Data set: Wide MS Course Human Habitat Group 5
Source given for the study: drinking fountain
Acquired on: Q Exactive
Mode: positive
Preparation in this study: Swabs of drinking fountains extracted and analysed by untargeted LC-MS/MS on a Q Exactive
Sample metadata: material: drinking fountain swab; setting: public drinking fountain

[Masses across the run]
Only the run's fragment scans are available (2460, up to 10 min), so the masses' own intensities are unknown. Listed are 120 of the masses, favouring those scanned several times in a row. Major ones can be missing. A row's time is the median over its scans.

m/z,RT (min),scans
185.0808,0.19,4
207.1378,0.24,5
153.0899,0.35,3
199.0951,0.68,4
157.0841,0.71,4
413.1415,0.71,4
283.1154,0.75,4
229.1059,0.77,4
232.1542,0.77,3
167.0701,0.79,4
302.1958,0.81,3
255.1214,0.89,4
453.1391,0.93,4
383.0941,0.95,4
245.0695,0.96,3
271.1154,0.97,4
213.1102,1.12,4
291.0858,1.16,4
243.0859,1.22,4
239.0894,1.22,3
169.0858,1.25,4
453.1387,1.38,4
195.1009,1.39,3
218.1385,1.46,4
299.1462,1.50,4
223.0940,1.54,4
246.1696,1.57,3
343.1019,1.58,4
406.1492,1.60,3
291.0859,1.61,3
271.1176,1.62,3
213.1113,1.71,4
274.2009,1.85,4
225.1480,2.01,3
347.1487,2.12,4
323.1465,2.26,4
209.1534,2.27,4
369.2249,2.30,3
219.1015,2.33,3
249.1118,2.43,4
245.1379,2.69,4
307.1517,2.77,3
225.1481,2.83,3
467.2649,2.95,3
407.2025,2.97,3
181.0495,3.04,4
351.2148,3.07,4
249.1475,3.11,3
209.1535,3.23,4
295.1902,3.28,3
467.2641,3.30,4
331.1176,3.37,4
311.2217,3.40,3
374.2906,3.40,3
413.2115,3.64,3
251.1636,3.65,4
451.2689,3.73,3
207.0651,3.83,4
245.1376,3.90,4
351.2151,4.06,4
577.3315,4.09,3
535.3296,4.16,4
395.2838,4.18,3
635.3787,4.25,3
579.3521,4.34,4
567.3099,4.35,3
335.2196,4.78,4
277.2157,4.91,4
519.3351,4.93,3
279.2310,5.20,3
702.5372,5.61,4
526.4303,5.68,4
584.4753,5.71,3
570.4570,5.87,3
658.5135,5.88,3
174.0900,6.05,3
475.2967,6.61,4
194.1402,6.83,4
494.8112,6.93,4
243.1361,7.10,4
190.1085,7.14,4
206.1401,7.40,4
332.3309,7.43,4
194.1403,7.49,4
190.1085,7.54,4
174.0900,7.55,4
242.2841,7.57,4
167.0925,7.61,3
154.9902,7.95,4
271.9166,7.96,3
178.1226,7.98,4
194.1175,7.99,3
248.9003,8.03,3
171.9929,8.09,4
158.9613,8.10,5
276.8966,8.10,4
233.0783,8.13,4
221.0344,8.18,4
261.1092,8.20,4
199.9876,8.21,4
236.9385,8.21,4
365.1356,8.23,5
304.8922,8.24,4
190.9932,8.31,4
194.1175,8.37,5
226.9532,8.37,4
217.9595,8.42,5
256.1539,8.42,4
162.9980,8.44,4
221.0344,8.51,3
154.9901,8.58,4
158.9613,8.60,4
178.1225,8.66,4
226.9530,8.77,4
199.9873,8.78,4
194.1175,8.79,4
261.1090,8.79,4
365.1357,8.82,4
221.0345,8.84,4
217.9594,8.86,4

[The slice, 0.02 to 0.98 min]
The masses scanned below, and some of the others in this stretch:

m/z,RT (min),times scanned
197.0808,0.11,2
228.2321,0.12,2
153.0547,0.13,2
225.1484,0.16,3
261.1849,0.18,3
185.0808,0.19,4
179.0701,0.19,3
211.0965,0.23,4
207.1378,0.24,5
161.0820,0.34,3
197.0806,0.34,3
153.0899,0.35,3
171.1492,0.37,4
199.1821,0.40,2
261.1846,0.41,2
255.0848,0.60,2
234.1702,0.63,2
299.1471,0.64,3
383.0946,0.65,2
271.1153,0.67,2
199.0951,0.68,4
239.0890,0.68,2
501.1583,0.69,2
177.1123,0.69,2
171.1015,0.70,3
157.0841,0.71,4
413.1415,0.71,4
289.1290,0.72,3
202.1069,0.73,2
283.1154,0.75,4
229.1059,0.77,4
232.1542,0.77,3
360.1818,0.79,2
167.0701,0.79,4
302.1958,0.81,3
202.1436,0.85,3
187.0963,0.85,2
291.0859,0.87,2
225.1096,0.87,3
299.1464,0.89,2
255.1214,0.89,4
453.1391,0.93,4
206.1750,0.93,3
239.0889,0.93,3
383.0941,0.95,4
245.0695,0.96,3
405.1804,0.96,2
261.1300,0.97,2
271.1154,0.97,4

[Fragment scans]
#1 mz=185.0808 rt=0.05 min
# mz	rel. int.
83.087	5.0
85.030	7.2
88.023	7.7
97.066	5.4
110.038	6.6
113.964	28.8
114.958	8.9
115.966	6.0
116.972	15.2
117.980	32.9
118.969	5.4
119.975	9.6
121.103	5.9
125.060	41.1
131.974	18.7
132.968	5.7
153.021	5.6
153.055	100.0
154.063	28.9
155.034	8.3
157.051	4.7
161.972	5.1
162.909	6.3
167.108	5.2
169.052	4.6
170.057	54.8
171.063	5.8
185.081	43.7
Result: C9H13O4+; most likely C9H12O4 as [M+H]+. No structure assigned. Class: Phenols.
Peak formulas, by exact mass:
185.081 C9H13O4+ precursor
170.057 C8H10O4+•
155.034 C7H7O4+ (loss of C2H6)
154.063 C8H10O3+•
153.055 C8H9O3+ (loss of CH4O)
125.060 C7H9O2+ (loss of C2H4O2)

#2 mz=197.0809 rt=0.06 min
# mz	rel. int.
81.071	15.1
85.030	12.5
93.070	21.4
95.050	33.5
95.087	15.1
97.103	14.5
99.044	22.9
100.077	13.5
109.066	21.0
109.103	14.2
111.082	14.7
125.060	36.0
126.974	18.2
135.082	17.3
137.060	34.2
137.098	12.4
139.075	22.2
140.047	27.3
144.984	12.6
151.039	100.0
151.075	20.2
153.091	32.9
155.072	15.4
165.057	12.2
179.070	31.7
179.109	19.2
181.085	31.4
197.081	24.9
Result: C10H13O4+; most likely C10H12O4 as [M+H]+. No structure assigned.
Peak formulas, by exact mass:
197.081 C10H13O4+ precursor
179.070 C10H11O3+ (loss of H2O)
151.075 C9H11O2+ (loss of CH2O2)
151.039 C8H7O3+ (loss of C2H6O)
140.047 C7H8O3+•
139.075 C8H11O2+ (loss of C2H2O2)
137.060 C8H9O2+ (loss of C2H4O2)
125.060 C7H9O2+ (loss of C3H4O2)
99.044 C5H7O2+ (loss of C5H6O2)
95.050 C6H7O+
93.070 C7H9+

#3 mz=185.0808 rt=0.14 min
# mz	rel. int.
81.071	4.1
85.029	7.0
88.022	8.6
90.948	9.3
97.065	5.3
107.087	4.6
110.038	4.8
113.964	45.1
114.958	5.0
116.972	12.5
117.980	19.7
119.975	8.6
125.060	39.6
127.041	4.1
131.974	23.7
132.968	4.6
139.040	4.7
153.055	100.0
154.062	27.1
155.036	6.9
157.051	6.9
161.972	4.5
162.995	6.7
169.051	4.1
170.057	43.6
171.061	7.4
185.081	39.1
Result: C9H13O4+; most likely C9H12O4 as [M+H]+. No structure assigned.
Peak formulas, by exact mass:
185.081 C9H13O4+ precursor
170.057 C8H10O4+•
154.062 C8H10O3+•
153.055 C8H9O3+ (loss of CH4O)
125.060 C7H9O2+ (loss of C2H4O2)
97.065 C6H9O+ (loss of C3H4O3)
85.029 C4H5O2+
81.071 C6H9+
Ranked candidates for C9H12O4 [M+H]+:
3,4,5-Trimethoxyphenol, COc1cc(O)cc(OC)c1OC: 11%
2,4,5-trimethoxyphenol, COc1cc(OC)c(OC)cc1O: 6%
ubiquinol-0, COc1c(O)cc(C)c(O)c1OC: 4%
not listed: 79%

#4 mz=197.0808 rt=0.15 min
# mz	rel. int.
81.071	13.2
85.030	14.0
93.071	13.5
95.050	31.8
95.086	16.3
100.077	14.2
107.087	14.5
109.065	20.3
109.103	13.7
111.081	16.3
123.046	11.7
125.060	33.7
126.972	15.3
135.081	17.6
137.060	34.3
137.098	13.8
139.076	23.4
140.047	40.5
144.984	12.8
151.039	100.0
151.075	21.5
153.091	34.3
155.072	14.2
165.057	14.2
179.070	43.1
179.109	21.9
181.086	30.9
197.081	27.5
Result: C10H13O4+; most likely C10H12O4 as [M+H]+. No structure assigned.
Peak formulas, by exact mass:
197.081 C10H13O4+ precursor
179.070 C10H11O3+ (loss of H2O)
151.075 C9H11O2+ (loss of CH2O2)
151.039 C8H7O3+ (loss of C2H6O)
140.047 C7H8O3+•
139.076 C8H11O2+ (loss of C2H2O2)
137.060 C8H9O2+ (loss of C2H4O2)
125.060 C7H9O2+ (loss of C3H4O2)
111.081 C7H11O+ (loss of C3H2O3)
109.065 C7H9O+ (loss of C3H4O3)
95.086 C7H11+
95.050 C6H7O+
Ranked candidates for C10H12O4 [M+H]+:
Cantharidin, CC12C(=O)OC(=O)C1(C)C1CCC2O1: 7%
Ethyl vanillate, CCOC(=O)c1ccc(O)c(OC)c1: 5%
beta-Hydroxypropiovanillone, COc1cc(C(=O)CCO)ccc1O: 3%
not listed: 85%

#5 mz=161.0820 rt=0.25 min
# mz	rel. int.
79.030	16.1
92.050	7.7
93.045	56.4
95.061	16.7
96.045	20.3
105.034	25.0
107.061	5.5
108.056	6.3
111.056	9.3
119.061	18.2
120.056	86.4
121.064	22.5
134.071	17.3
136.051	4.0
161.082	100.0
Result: Composition C8H9N4+; not identified further.
Peak formulas, by exact mass:
161.082 C8H9N4+ precursor
134.071 C7H8N3+ (loss of HCN)
121.064 C6H7N3+•
120.056 C6H6N3+ (loss of C2H3N)
119.061 C7H7N2+ (loss of CH2N2)
108.056 C5H6N3+ (loss of C3H3N)
107.061 C6H7N2+ (loss of C2H2N2)
95.061 C5H7N2+ (loss of C3H2N2)
93.045 C5H5N2+ (loss of C3H4N2)
92.050 C6H6N+ (loss of C2H3N3)
79.030 C4H3N2+ (loss of C4H6N2)

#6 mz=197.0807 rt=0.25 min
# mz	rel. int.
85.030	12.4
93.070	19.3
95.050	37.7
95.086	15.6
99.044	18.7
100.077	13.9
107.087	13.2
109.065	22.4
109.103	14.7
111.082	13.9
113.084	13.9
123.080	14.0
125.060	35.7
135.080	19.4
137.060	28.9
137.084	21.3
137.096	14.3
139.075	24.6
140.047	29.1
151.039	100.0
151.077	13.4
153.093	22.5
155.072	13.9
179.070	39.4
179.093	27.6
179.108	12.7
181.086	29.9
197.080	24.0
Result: C10H13O4+; most likely C10H12O4 as [M+H]+. No structure assigned.
Peak formulas, by exact mass:
197.080 C10H13O4+ precursor
179.070 C10H11O3+ (loss of H2O)
151.039 C8H7O3+ (loss of C2H6O)
140.047 C7H8O3+•
139.075 C8H11O2+ (loss of C2H2O2)
137.060 C8H9O2+ (loss of C2H4O2)
125.060 C7H9O2+ (loss of C3H4O2)
109.065 C7H9O+ (loss of C3H4O3)
99.044 C5H7O2+ (loss of C5H6O2)
95.086 C7H11+
95.050 C6H7O+
93.070 C7H9+

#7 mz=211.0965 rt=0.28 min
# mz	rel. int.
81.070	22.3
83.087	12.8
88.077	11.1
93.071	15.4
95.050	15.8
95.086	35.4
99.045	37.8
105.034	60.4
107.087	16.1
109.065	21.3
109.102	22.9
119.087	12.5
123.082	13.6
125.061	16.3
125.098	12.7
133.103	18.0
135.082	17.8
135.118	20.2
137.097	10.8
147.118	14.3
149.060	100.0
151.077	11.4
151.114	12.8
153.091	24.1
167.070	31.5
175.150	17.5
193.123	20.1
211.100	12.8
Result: C11H15O4+; most likely C11H14O4 as [M+H]+. No structure assigned. Class: Benzene and substituted derivatives.
Peak formulas, by exact mass:
167.070 C9H11O3+ (loss of C2H4O)
149.060 C9H9O2+ (loss of C2H6O2)
137.097 C9H13O+ (loss of C2H2O3)
109.102 C8H13+
109.065 C7H9O+
105.034 C7H5O+
99.045 C5H7O2+
95.086 C7H11+
95.050 C6H7O+
93.071 C7H9+
83.087 C6H11+
81.070 C6H9+
Ranked candidates for C11H14O4 [M+H]+:
2-(2-Hydroxyethoxy)ethyl benzoate, O=C(OCCOCCO)c1ccccc1: 31%
not listed: 69%

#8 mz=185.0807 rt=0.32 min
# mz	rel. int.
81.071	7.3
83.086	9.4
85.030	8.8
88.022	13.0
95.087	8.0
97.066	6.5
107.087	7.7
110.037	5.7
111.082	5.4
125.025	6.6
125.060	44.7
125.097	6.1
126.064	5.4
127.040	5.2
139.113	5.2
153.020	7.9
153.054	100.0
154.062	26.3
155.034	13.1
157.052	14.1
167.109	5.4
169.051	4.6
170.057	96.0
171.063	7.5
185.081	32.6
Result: C9H13O4+; most likely C9H12O4 as [M+H]+. No structure assigned.
Peak formulas, by exact mass:
185.081 C9H13O4+ precursor
170.057 C8H10O4+•
169.051 C8H9O4+ (loss of CH4)
155.034 C7H7O4+ (loss of C2H6)
154.062 C8H10O3+•
153.054 C8H9O3+ (loss of CH4O)
125.060 C7H9O2+ (loss of C2H4O2)
83.086 C6H11+

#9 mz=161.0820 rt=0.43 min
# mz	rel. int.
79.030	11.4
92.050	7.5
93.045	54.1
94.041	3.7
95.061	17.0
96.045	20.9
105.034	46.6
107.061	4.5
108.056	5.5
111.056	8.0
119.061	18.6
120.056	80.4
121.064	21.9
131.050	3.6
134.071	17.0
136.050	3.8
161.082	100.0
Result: Composition C8H9N4+; not identified further.
Peak formulas, by exact mass:
161.082 C8H9N4+ precursor
134.071 C7H8N3+ (loss of HCN)
121.064 C6H7N3+•
120.056 C6H6N3+ (loss of C2H3N)
119.061 C7H7N2+ (loss of CH2N2)
108.056 C5H6N3+ (loss of C3H3N)
107.061 C6H7N2+ (loss of C2H2N2)
95.061 C5H7N2+ (loss of C3H2N2)
93.045 C5H5N2+ (loss of C3H4N2)
92.050 C6H6N+ (loss of C2H3N3)
79.030 C4H3N2+ (loss of C4H6N2)

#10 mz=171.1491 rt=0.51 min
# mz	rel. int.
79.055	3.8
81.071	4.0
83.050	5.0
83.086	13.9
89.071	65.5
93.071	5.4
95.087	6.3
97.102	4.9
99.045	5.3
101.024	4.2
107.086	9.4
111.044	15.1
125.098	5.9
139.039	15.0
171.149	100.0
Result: C9H19N2O+; most likely C9H18N2O as [M+H]+. No structure assigned.
Peak formulas, by exact mass:
171.149 C9H19N2O+ precursor
107.086 C8H11+
89.071 C3H9N2O+ (loss of C6H10)
83.086 C6H11+ (loss of C3H8N2O)
81.071 C6H9+ (loss of C3H10N2O)
79.055 C6H7+
Ranked candidates for C9H18N2O [M+H]+:
3-Cyclohexyl-1,1-dimethylurea, CN(C)C(=O)NC1CCCCC1: 25%
1-Cyclohexyl-3-ethylurea, CCNC(=O)NC1CCCCC1: 5%
not listed: 70%

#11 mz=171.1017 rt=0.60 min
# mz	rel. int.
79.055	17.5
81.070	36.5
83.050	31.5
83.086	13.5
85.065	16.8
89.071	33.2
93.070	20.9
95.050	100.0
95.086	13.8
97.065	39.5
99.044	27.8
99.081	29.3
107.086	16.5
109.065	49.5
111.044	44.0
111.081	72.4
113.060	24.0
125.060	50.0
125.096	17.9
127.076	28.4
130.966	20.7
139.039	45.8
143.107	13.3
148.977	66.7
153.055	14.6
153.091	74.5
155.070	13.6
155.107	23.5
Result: Composition C9H15O3+; not identified further.
Peak formulas, by exact mass:
155.070 C8H11O3+ (loss of CH4)
143.107 C8H15O2+ (loss of CO)
127.076 C7H11O2+ (loss of C2H4O)
125.060 C7H9O2+ (loss of C2H6O)
113.060 C6H9O2+ (loss of C3H6O)
111.081 C7H11O+ (loss of C2H4O2)
111.044 C6H7O2+ (loss of C3H8O)
109.065 C7H9O+ (loss of C2H6O2)
107.086 C8H11+ (loss of CH2O2 + H2O)
99.081 C6H11O+ (loss of C3H4O2)
99.044 C5H7O2+ (loss of C4H8O)
97.065 C6H9O+ (loss of C3H6O2)
95.086 C7H11+ (loss of C2H4O3)
95.050 C6H7O+ (loss of C3H8O2)
93.070 C7H9+ (loss of C2H6O3)
85.065 C5H9O+ (loss of C4H6O2)
83.086 C6H11+ (loss of C3H4O3)
83.050 C5H7O+ (loss of C4H8O2)
81.070 C6H9+ (loss of C3H6O3)
79.055 C6H7+ (loss of C3H8O3)

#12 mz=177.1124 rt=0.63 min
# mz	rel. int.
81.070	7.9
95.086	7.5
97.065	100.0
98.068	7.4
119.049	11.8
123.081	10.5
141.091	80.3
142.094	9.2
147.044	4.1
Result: C8H17O4+; most likely C8H16O4 as [M+H]+. No structure assigned.
Peak formulas, by exact mass:
141.091 C8H13O2+ (loss of 2 H2O)
97.065 C6H9O+
95.086 C7H11+
81.070 C6H9+
Ranked candidates for C8H16O4 [M+H]+:
CC(O)C1(O)CCC(O)OC1C (in silico): 18%
2,3-Dihydropyrenophorolic acid, CC(O)CCC(O)CCC(=O)O: 4%
not listed: 78%

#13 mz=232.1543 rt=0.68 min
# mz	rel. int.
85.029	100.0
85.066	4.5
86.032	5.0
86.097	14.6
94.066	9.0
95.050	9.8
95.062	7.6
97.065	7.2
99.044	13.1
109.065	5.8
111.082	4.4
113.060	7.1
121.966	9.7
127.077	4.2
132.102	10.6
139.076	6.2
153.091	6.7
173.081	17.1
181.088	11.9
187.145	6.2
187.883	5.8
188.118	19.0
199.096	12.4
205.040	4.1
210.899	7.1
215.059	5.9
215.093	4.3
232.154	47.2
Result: Composition C11H22NO4+; not identified further.
Peak formulas, by exact mass:
232.154 C11H22NO4+ precursor
173.081 C8H13O4+ (loss of C3H9N)
139.076 C8H11O2+
132.102 C6H14NO2+
113.060 C6H9O2+
109.065 C7H9O+
99.044 C5H7O2+
97.065 C6H9O+
95.050 C6H7O+
94.066 C6H8N+
86.097 C5H12N+
85.066 C5H9O+
85.029 C4H5O2+

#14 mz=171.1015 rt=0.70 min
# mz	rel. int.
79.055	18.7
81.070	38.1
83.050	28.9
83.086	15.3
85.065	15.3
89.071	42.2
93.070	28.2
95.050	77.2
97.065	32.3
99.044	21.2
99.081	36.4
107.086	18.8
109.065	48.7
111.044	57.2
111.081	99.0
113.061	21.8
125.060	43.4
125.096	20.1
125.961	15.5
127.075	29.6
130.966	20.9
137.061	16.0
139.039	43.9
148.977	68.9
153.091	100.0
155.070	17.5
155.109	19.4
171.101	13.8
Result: Composition C9H15O3+; not identified further.
Peak formulas, by exact mass:
171.101 C9H15O3+ precursor
155.070 C8H11O3+ (loss of CH4)
127.075 C7H11O2+ (loss of C2H4O)
125.060 C7H9O2+ (loss of C2H6O)
111.081 C7H11O+ (loss of C2H4O2)
111.044 C6H7O2+ (loss of C3H8O)
109.065 C7H9O+ (loss of C2H6O2)
107.086 C8H11+ (loss of CH2O2 + H2O)
99.081 C6H11O+ (loss of C3H4O2)
99.044 C5H7O2+ (loss of C4H8O)
97.065 C6H9O+ (loss of C3H6O2)
95.050 C6H7O+ (loss of C3H8O2)
93.070 C7H9+ (loss of C2H6O3)
85.065 C5H9O+ (loss of C4H6O2)
83.086 C6H11+ (loss of C3H4O3)
83.050 C5H7O+ (loss of C4H8O2)
81.070 C6H9+ (loss of C3H6O3)
79.055 C6H7+ (loss of C3H8O3)

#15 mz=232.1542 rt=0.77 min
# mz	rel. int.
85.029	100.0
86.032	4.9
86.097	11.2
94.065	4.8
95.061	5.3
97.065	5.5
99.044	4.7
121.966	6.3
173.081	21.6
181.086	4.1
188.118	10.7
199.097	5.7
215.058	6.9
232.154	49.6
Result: Lipid: CAR 4:0 (C11H21NO4, [M+H]+).
Peak formulas, by exact mass:
232.154 C11H22NO4+ precursor
173.081 C8H13O4+ (loss of C3H9N)
99.044 C5H7O2+
97.065 C6H9O+
94.065 C6H8N+
86.097 C5H12N+
85.029 C4H5O2+

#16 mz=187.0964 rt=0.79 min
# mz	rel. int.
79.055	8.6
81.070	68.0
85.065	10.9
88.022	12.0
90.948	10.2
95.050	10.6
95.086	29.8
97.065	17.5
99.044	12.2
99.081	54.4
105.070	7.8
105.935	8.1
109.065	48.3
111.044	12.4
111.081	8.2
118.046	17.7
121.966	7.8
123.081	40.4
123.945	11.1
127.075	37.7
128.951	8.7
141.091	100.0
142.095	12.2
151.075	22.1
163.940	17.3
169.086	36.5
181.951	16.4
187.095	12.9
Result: C9H15O4+; most likely C9H14O4 as [M+H]+. No structure assigned.
Peak formulas, by exact mass:
187.095 C9H15O4+ precursor
169.086 C9H13O3+ (loss of H2O)
151.075 C9H11O2+ (loss of 2 H2O)
141.091 C8H13O2+ (loss of CH2O2)
127.075 C7H11O2+ (loss of C2H4O2)
111.081 C7H11O+ (loss of C2H4O3)
111.044 C6H7O2+ (loss of C3H8O2)
109.065 C7H9O+ (loss of C2H6O3)
105.070 C8H9+
99.081 C6H11O+ (loss of C3H4O3)
99.044 C5H7O2+ (loss of C4H8O2)
97.065 C6H9O+ (loss of C3H6O3)
95.086 C7H11+ (loss of C2H4O4)
95.050 C6H7O+ (loss of C3H8O3)
85.065 C5H9O+
81.070 C6H9+
79.055 C6H7+

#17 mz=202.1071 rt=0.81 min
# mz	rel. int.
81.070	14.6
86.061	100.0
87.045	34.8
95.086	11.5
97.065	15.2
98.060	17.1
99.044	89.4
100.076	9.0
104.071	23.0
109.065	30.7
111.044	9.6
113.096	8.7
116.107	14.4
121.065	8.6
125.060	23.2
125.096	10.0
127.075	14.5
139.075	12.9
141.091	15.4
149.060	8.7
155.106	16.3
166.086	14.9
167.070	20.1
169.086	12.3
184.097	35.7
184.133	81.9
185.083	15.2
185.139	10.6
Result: Composition C9H16NO4+; not identified further. May be an in-source fragment.
Peak formulas, by exact mass:
184.097 C9H14NO3+ (loss of H2O)
167.070 C9H11O3+ (loss of H2O + NH3)
166.086 C9H12NO2+ (loss of 2 H2O)
149.060 C9H9O2+ (loss of 2 H2O + NH3)
141.091 C8H13O2+ (loss of CH3NO2)
139.075 C8H11O2+ (loss of CH5NO2)
127.075 C7H11O2+ (loss of C2H5NO2)
125.060 C7H9O2+ (loss of C2H7NO2)
121.065 C8H9O+
116.107 C6H14NO+ (loss of C3H2O3)
113.096 C7H13O+ (loss of C2H3NO3)
111.044 C6H7O2+ (loss of C3H9NO2)
109.065 C7H9O+ (loss of C2H7NO3)
104.071 C4H10NO2+ (loss of C5H6O2)
100.076 C5H10NO+
99.044 C5H7O2+
98.060 C5H8NO+
97.065 C6H9O+
95.086 C7H11+
87.045 C4H7O2+
86.061 C4H8NO+
81.070 C6H9+

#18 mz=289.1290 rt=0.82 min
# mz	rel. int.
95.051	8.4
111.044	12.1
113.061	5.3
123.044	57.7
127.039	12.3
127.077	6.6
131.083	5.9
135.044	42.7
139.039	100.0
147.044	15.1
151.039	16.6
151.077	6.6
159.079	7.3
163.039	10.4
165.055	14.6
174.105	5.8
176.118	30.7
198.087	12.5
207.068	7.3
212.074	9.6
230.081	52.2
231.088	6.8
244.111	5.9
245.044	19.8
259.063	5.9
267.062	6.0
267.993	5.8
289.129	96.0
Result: C14H17N4O3+; most likely C14H16N4O3 as [M+H]+. No structure assigned.
Peak formulas, by exact mass:
289.129 C14H17N4O3+ precursor
231.088 C11H11N4O2+ (loss of C3H6O)
230.081 C13H12NO3+ (loss of CH5N3)
198.087 C8H12N3O3+ (loss of C6H5N)
176.118 C10H14N3+
165.055 C9H9O3+
163.039 C9H7O3+
151.039 C8H7O3+
147.044 C9H7O2+
139.039 C7H7O3+
135.044 C8H7O2+
127.039 C6H7O3+
123.044 C7H7O2+
111.044 C6H7O2+

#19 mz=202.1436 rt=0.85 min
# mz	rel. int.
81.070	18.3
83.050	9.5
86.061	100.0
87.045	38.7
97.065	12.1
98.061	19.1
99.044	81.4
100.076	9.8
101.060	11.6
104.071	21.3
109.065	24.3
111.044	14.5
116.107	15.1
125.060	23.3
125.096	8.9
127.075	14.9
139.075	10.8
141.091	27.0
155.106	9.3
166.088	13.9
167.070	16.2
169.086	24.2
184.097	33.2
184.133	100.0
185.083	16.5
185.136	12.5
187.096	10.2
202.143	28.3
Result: C10H20NO3+; most likely C10H19NO3 as [M+H]+. No structure assigned.
Peak formulas, by exact mass:
202.143 C10H20NO3+ precursor
184.133 C10H18NO2+ (loss of H2O)
155.106 C9H15O2+ (loss of CH5NO)
141.091 C8H13O2+ (loss of C2H7NO)
139.075 C8H11O2+
127.075 C7H11O2+ (loss of C3H9NO)
125.060 C7H9O2+
116.107 C6H14NO+ (loss of C4H6O2)
111.044 C6H7O2+
109.065 C7H9O+
104.071 C4H10NO2+ (loss of C6H10O)
101.060 C5H9O2+
100.076 C5H10NO+
99.044 C5H7O2+
98.061 C5H8NO+
97.065 C6H9O+
87.045 C4H7O2+
86.061 C4H8NO+
83.050 C5H7O+
81.070 C6H9+

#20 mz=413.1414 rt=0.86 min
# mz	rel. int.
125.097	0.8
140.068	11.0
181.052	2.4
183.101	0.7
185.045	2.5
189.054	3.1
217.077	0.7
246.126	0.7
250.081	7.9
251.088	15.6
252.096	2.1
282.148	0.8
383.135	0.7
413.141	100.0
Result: C17H26NaO10+; most likely C17H26O10 as [M+Na]+. No structure assigned.
Peak formulas, by exact mass:
413.141 C17H26NaO10+ precursor
251.088 C11H16NaO5+
250.081 C11H15NaO5+•
189.054 C11H9O3+
185.045 C8H9O5+
183.101 C10H15O3+
Ranked candidates for C17H26O10 [M+Na]+:
COc1cc(CC(O)CO)cc(OC)c1OC1OC(CO)C(O)C(O)C1O: 48%
not listed: 52%

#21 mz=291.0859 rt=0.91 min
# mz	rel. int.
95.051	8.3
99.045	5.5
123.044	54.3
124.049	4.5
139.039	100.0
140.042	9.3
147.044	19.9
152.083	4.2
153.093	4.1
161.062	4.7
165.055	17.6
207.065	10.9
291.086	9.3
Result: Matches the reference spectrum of epicatechin. Formula C15H14O6, ion [M+H]+, structure Oc1cc(O)c2c(c1)OC(c1ccc(O)c(O)c1)C(O)C2. Ambiguous: 3`,4,4`,5,7-Pentahydroxyflavan (Oc1cc(O)c2c(c1)OC(c1ccc(O)c(O)c1)CC2O) fits too.
Peak formulas, by exact mass:
291.086 C15H15O6+ precursor
207.065 C11H11O4+ (loss of C4H4O2)
165.055 C9H9O3+
147.044 C9H7O2+
139.039 C7H7O3+
123.044 C7H7O2+

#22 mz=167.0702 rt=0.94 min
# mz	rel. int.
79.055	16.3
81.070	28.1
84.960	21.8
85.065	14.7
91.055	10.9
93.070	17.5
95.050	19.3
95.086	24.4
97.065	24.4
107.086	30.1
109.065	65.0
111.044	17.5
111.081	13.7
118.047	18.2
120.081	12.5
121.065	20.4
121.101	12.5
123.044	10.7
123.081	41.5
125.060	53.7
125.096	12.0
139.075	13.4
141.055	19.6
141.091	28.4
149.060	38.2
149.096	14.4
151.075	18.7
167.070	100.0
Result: Level 4: C9H11O3+.
Peak formulas, by exact mass:
167.070 C9H11O3+ precursor
149.060 C9H9O2+ (loss of H2O)
141.055 C7H9O3+ (loss of C2H2)
139.075 C8H11O2+ (loss of CO)
125.060 C7H9O2+ (loss of C2H2O)
123.044 C7H7O2+ (loss of C2H4O)
121.065 C8H9O+ (loss of CH2O2)
111.081 C7H11O+ (loss of C2O2)
111.044 C6H7O2+ (loss of C3H4O)
109.065 C7H9O+ (loss of C2H2O2)
97.065 C6H9O+ (loss of C3H2O2)
95.086 C7H11+ (loss of C2O3)
95.050 C6H7O+ (loss of C3H4O2)
93.070 C7H9+ (loss of C2H2O3)
91.055 C7H7+ (loss of C2H4O3)
85.065 C5H9O+ (loss of C4H2O2)
81.070 C6H9+ (loss of C3H2O3)
79.055 C6H7+ (loss of C3H4O3)

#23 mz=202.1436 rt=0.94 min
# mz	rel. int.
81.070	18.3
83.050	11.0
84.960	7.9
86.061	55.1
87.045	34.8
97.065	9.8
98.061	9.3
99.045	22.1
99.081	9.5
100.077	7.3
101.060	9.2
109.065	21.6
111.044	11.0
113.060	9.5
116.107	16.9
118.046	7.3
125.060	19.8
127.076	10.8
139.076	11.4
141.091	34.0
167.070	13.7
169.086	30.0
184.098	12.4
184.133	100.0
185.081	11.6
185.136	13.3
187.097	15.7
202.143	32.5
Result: C10H20NO3+; most likely C10H19NO3 as [M+H]+. No structure assigned.
Peak formulas, by exact mass:
202.143 C10H20NO3+ precursor
184.133 C10H18NO2+ (loss of H2O)
141.091 C8H13O2+ (loss of C2H7NO)
139.076 C8H11O2+
127.076 C7H11O2+ (loss of C3H9NO)
125.060 C7H9O2+
116.107 C6H14NO+ (loss of C4H6O2)
113.060 C6H9O2+ (loss of C4H11NO)
111.044 C6H7O2+
109.065 C7H9O+
101.060 C5H9O2+
99.081 C6H11O+
99.045 C5H7O2+
98.061 C5H8NO+
97.065 C6H9O+
87.045 C4H7O2+
86.061 C4H8NO+
83.050 C5H7O+
81.070 C6H9+

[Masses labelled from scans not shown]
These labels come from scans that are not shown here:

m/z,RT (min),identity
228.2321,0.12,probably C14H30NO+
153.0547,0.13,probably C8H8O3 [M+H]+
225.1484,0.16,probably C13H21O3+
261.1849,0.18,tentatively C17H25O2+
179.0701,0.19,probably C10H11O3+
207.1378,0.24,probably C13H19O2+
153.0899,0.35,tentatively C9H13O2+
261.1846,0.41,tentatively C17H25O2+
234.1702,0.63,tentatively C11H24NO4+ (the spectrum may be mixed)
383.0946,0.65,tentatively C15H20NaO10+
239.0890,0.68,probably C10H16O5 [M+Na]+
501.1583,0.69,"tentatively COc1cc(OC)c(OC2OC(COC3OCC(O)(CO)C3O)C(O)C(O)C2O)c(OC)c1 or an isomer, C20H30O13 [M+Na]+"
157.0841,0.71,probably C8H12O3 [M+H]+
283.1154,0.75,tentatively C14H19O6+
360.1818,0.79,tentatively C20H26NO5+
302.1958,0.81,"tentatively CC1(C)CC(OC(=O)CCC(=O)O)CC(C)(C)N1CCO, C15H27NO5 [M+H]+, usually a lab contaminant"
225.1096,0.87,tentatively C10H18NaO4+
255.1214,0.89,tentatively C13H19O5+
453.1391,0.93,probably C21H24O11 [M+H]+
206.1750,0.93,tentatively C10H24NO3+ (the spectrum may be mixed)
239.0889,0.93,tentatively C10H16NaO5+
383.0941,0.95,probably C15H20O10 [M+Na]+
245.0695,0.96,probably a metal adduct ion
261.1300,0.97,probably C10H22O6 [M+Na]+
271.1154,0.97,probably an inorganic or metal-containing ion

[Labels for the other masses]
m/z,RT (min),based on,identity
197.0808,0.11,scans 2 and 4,probably C10H12O4 [M+H]+
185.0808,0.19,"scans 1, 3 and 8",probably C9H12O4 [M+H]+
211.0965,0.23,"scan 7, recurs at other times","probably C11H14O4 [M+H]+ (perhaps background, or a peak's tail)"
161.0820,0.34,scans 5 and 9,C8H9N4+
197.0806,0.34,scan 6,probably C10H12O4 [M+H]+
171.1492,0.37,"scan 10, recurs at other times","probably C9H18N2O [M+H]+ (perhaps background, or a peak's tail)"
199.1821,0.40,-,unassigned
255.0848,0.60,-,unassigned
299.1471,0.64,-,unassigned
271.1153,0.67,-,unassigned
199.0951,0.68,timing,probably [M+Na]+ of the molecule that gives 177.1123 (C8H16O4)
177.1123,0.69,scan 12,probably C8H16O4 [M+H]+
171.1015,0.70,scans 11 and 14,C9H15O3+
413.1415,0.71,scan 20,probably C17H26O10 [M+Na]+
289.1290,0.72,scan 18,probably C14H16N4O3 [M+H]+
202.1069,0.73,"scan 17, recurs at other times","C9H16NO4+ (perhaps background, or a peak's tail)"
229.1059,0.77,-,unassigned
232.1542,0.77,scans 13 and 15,"CAR 4:0, C11H21NO4 [M+H]+"
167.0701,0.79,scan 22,C9H11O3+
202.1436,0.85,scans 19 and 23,probably C10H19NO3 [M+H]+
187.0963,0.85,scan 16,probably C9H14O4 [M+H]+
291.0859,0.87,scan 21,"putatively epicatechin or an isomer, C15H14O6 [M+H]+"
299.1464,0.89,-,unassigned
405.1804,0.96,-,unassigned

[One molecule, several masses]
- At 0.69 min, 2 masses probably come from one molecule, C8H16O4: 177.1123 [M+H]+ and 199.0951 [M+Na]+.